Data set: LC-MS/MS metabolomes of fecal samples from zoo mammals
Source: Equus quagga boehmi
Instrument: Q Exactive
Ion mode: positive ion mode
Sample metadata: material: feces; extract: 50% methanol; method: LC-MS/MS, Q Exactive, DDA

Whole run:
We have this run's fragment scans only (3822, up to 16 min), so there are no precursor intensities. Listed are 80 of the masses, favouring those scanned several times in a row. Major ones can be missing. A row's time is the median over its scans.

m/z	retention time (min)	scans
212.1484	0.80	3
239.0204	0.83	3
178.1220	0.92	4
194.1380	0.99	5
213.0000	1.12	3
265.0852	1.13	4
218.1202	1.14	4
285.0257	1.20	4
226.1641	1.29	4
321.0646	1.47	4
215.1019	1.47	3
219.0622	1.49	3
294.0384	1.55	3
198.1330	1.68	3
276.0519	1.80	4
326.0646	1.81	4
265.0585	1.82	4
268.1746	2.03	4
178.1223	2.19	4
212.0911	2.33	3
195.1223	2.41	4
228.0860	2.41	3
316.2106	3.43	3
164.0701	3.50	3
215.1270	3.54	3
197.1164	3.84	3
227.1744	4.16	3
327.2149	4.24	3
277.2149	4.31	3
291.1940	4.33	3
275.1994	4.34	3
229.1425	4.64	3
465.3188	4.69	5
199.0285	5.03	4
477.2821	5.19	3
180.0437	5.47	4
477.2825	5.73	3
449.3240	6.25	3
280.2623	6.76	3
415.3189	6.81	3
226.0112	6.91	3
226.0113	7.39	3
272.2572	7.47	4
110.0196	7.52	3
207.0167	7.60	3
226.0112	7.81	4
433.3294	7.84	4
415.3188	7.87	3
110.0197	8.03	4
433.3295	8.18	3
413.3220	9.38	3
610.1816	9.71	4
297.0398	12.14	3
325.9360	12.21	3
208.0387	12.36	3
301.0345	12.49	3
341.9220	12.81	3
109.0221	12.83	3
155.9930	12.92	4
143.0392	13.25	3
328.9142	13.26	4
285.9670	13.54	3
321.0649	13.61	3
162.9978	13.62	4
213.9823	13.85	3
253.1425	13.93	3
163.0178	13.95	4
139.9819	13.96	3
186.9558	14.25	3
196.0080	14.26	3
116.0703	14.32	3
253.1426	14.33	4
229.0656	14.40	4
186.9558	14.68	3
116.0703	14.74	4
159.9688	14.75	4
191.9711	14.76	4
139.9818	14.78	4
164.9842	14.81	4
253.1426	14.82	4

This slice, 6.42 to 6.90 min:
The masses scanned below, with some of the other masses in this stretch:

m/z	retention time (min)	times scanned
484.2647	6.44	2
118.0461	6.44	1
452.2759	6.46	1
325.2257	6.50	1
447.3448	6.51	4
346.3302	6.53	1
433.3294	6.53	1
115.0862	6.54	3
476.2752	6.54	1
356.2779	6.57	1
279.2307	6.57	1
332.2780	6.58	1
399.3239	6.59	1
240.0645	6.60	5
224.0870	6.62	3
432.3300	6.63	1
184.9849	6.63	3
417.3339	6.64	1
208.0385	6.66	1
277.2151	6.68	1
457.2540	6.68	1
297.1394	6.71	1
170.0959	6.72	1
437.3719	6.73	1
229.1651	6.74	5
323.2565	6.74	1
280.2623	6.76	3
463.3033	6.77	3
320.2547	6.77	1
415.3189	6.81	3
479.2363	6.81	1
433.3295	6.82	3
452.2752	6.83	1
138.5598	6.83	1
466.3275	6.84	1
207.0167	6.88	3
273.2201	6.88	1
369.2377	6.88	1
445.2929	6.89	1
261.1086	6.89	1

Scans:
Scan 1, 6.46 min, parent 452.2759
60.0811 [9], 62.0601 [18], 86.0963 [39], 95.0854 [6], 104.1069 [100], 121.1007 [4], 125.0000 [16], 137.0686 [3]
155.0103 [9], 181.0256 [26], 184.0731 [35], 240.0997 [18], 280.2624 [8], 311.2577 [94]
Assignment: The ion is C21H43NO7P+. Class: Glycerophospholipids.
Peak formulas, by exact mass: 60.0811 = C3H10N+; 62.0601 = C2H8NO+; 86.0963 = C5H12N+; 95.0854 = C7H11+; 104.1069 = C5H14NO+; 125.0000 = C2H6O4P+; 155.0103 = C3H8O5P+; 181.0256 = C5H10O5P+; 184.0731 = C5H15NO4P+; 240.0997 = C8H19NO5P+; 280.2624 = C18H34NO+; 311.2577 = C19H35O3+

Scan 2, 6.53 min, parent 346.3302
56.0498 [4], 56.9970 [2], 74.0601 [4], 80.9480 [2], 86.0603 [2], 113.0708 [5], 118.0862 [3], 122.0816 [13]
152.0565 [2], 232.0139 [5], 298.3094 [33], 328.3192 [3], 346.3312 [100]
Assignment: The ion is C20H44NO3+. Class: Organonitrogen compounds.
Peak formulas, by exact mass: 56.0498 = C3H6N+; 56.9970 = C2HO2+; 74.0601 = C3H8NO+; 86.0603 = C4H8NO+; 118.0862 = C5H12NO2+; 122.0816 = C4H12NO3+; 298.3094 = C19H40NO+ loss of CH4O2; 346.3312 = C20H44NO3+ (precursor)
Possible structures for C20H44NO3 [M]+ (probability): CCCCCCCCCCCCCCCC[N+](O)(CCO)CCO (in silico) 14%; CCCCCCCCCCCCCCCC[N+](CO)(CO)CCO (in silico) 3%; something else 83%

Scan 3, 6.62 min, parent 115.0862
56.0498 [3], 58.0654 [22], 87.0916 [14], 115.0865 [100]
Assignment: C5H11N2O+; most likely C5H10N2O as [M+H]+. No structure assigned.
Peak formulas, by exact mass: 56.0498 = C3H6N+ loss of C2H5NO; 58.0654 = C3H8N+ loss of C2H3NO; 87.0916 = C4H11N2+ loss of CO; 115.0865 = C5H11N2O+ (precursor)
Possible structures for C5H10N2O [M+H]+ (probability): 1,3-Dimethyl-2-imidazolidinone, CN1CCN(C)C1=O 34%; 1-methylpiperazin-2-one, CN1CCNCC1=O 7%; something else 59%

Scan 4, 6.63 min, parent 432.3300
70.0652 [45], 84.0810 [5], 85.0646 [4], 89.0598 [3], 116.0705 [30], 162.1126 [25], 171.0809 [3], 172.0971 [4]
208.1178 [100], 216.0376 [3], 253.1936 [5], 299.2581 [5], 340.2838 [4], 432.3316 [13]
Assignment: Ion formula probably C23H46NO6+.
Peak formulas, by exact mass: 70.0652 = C4H8N+; 84.0810 = C5H10N+; 85.0646 = C5H9O+; 116.0705 = C5H10NO2+; 162.1126 = C7H16NO3+; 172.0971 = C8H14NO3+; 208.1178 = C8H18NO5+; 299.2581 = C18H35O3+; 432.3316 = C23H46NO6+ (precursor)

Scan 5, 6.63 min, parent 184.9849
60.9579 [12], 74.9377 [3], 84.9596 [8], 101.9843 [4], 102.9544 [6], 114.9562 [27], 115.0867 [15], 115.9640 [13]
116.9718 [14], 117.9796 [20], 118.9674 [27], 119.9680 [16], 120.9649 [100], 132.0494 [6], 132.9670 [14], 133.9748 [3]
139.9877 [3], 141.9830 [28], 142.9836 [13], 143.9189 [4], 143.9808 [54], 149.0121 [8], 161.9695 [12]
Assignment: Reads as inorganic or metal-containing ion.

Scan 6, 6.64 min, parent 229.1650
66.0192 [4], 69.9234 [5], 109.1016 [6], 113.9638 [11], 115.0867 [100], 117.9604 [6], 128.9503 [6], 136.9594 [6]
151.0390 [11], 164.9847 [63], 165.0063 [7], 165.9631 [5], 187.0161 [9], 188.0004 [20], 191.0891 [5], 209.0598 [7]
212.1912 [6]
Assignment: The ion is C10H21N4O2+.

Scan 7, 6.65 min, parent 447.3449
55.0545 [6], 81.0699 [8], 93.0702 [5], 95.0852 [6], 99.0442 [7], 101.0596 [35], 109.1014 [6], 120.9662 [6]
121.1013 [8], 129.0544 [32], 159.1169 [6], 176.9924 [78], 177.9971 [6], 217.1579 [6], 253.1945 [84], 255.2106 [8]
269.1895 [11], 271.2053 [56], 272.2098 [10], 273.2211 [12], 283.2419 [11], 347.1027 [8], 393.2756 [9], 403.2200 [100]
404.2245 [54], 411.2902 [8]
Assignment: The ion is C28H47O4+. This scan alone may not settle the call. Much of the strong signal is not assigned to this ion.

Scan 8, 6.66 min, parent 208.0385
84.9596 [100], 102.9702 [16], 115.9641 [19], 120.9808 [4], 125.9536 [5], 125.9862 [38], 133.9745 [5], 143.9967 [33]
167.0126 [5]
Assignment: Reads as calcium adduct ion (CaC7H10N3O2+).

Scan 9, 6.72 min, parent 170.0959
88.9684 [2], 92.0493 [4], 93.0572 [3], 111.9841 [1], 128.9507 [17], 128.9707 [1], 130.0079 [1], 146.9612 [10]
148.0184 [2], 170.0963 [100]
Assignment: The ion is C12H12N+.

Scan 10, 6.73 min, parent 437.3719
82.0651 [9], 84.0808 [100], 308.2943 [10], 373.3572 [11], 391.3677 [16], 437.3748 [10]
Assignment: C26H49N2O3+; most likely C26H48N2O3 as [M+H]+. No structure assigned. Class: Carboxylic acids and derivatives.
Peak formulas, by exact mass: 82.0651 = C5H8N+; 84.0808 = C5H10N+; 308.2943 = C20H38NO+; 373.3572 = C25H45N2+ loss of CH2O2 + H2O; 391.3677 = C25H47N2O+ loss of CH2O2; 437.3748 = C26H49N2O3+ (precursor)

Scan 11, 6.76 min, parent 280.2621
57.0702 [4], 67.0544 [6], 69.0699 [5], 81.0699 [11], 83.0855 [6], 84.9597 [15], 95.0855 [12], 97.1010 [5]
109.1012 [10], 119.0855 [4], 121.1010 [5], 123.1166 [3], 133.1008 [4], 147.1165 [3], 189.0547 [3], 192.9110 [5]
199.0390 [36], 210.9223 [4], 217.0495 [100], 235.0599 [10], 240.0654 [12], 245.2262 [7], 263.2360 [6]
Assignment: Ion formula probably C18H34NO+. Another ion of the same compound would help confirm this. Much of the strong signal is not assigned to this ion.

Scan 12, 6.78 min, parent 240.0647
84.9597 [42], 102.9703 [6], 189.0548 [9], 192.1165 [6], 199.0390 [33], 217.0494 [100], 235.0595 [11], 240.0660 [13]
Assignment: Reads as calcium adduct ion (CaC8H14N3O3+).

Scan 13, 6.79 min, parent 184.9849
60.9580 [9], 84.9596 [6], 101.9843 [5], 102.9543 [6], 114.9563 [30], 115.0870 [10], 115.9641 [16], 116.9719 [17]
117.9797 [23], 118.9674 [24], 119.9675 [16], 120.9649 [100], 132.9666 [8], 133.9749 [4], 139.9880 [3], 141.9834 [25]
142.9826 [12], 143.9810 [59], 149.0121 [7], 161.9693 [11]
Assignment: Reads as inorganic or metal-containing ion.

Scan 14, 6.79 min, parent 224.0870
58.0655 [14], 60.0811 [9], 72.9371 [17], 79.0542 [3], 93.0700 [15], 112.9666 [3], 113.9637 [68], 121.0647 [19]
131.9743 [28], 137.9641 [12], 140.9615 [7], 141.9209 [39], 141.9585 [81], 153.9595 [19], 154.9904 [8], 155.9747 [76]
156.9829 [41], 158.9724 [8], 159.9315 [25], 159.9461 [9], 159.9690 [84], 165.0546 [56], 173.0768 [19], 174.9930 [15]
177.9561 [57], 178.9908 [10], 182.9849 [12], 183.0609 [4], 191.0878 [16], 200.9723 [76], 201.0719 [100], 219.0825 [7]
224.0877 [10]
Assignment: Fragments with one fitting formula: 121.0647 C8H9O+, 93.0700 C7H9+, 58.0655 C3H8N+.

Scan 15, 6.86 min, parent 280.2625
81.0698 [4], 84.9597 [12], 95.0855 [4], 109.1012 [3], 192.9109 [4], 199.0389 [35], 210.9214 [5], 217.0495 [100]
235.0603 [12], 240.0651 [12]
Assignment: Ion formula probably C18H34NO+. Another ion of the same compound would help confirm this. Much of the strong signal is not assigned to this ion.

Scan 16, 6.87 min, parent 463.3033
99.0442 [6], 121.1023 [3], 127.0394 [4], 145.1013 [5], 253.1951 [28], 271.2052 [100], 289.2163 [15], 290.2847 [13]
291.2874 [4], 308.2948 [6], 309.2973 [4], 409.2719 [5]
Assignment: C27H43O6+; most likely C27H42O6 as [M+H]+. No structure assigned.
Peak formulas, by exact mass: 99.0442 = C5H7O2+; 145.1013 = C11H13+; 253.1951 = C19H25+; 271.2052 = C19H27O+; 289.2163 = C19H29O2+

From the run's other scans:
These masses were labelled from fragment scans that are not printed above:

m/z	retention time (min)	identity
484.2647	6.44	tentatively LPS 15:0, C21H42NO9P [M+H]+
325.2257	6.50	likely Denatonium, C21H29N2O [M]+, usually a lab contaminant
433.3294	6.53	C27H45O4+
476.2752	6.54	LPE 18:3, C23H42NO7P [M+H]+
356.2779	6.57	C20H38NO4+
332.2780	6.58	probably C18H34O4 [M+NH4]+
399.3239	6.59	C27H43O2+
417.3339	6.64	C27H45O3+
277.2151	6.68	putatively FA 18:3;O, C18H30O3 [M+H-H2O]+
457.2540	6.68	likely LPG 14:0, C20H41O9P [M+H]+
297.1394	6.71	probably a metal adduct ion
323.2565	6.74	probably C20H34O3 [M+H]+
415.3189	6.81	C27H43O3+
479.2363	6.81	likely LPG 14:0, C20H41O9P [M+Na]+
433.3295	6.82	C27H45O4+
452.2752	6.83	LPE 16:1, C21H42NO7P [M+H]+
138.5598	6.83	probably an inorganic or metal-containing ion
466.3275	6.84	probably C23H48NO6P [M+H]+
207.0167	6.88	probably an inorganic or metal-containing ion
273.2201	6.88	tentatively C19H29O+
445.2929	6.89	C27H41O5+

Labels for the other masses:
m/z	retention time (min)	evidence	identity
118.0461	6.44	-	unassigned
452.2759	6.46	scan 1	C21H43NO7P+
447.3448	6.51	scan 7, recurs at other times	probably C28H47O4+ (the spectrum may be mixed) (perhaps background, or a peak's tail)
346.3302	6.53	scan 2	C20H44NO3+
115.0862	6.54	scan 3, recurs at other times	probably C5H10N2O [M+H]+ (perhaps background, or a peak's tail)
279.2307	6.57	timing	probably [M+H-2H2O]+ of the molecule that gives 332.2780 (C18H34O4)
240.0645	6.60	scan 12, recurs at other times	probably a calcium adduct ion (perhaps background, or a peak's tail)
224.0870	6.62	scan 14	unassigned
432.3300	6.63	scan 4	tentatively C23H46NO6+
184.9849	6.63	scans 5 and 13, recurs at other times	probably an inorganic or metal-containing ion (perhaps background, or a peak's tail)
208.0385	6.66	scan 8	probably a calcium adduct ion
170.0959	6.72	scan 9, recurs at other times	probably C12H12N+ (perhaps background, or a peak's tail)
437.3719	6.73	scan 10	probably C26H48N2O3 [M+H]+
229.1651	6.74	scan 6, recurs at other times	probably C10H21N4O2+ (perhaps background, or a peak's tail)
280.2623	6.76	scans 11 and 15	tentatively C18H34NO+ (the spectrum may be mixed)
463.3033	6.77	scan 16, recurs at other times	probably C27H42O6 [M+H]+ (perhaps background, or a peak's tail)
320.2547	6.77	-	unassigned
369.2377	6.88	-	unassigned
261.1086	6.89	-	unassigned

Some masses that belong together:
- At 6.58 min, 2 masses probably come from one molecule, C18H34O4: 332.2780 [M+NH4]+ and 279.2307 [M+H-2H2O]+.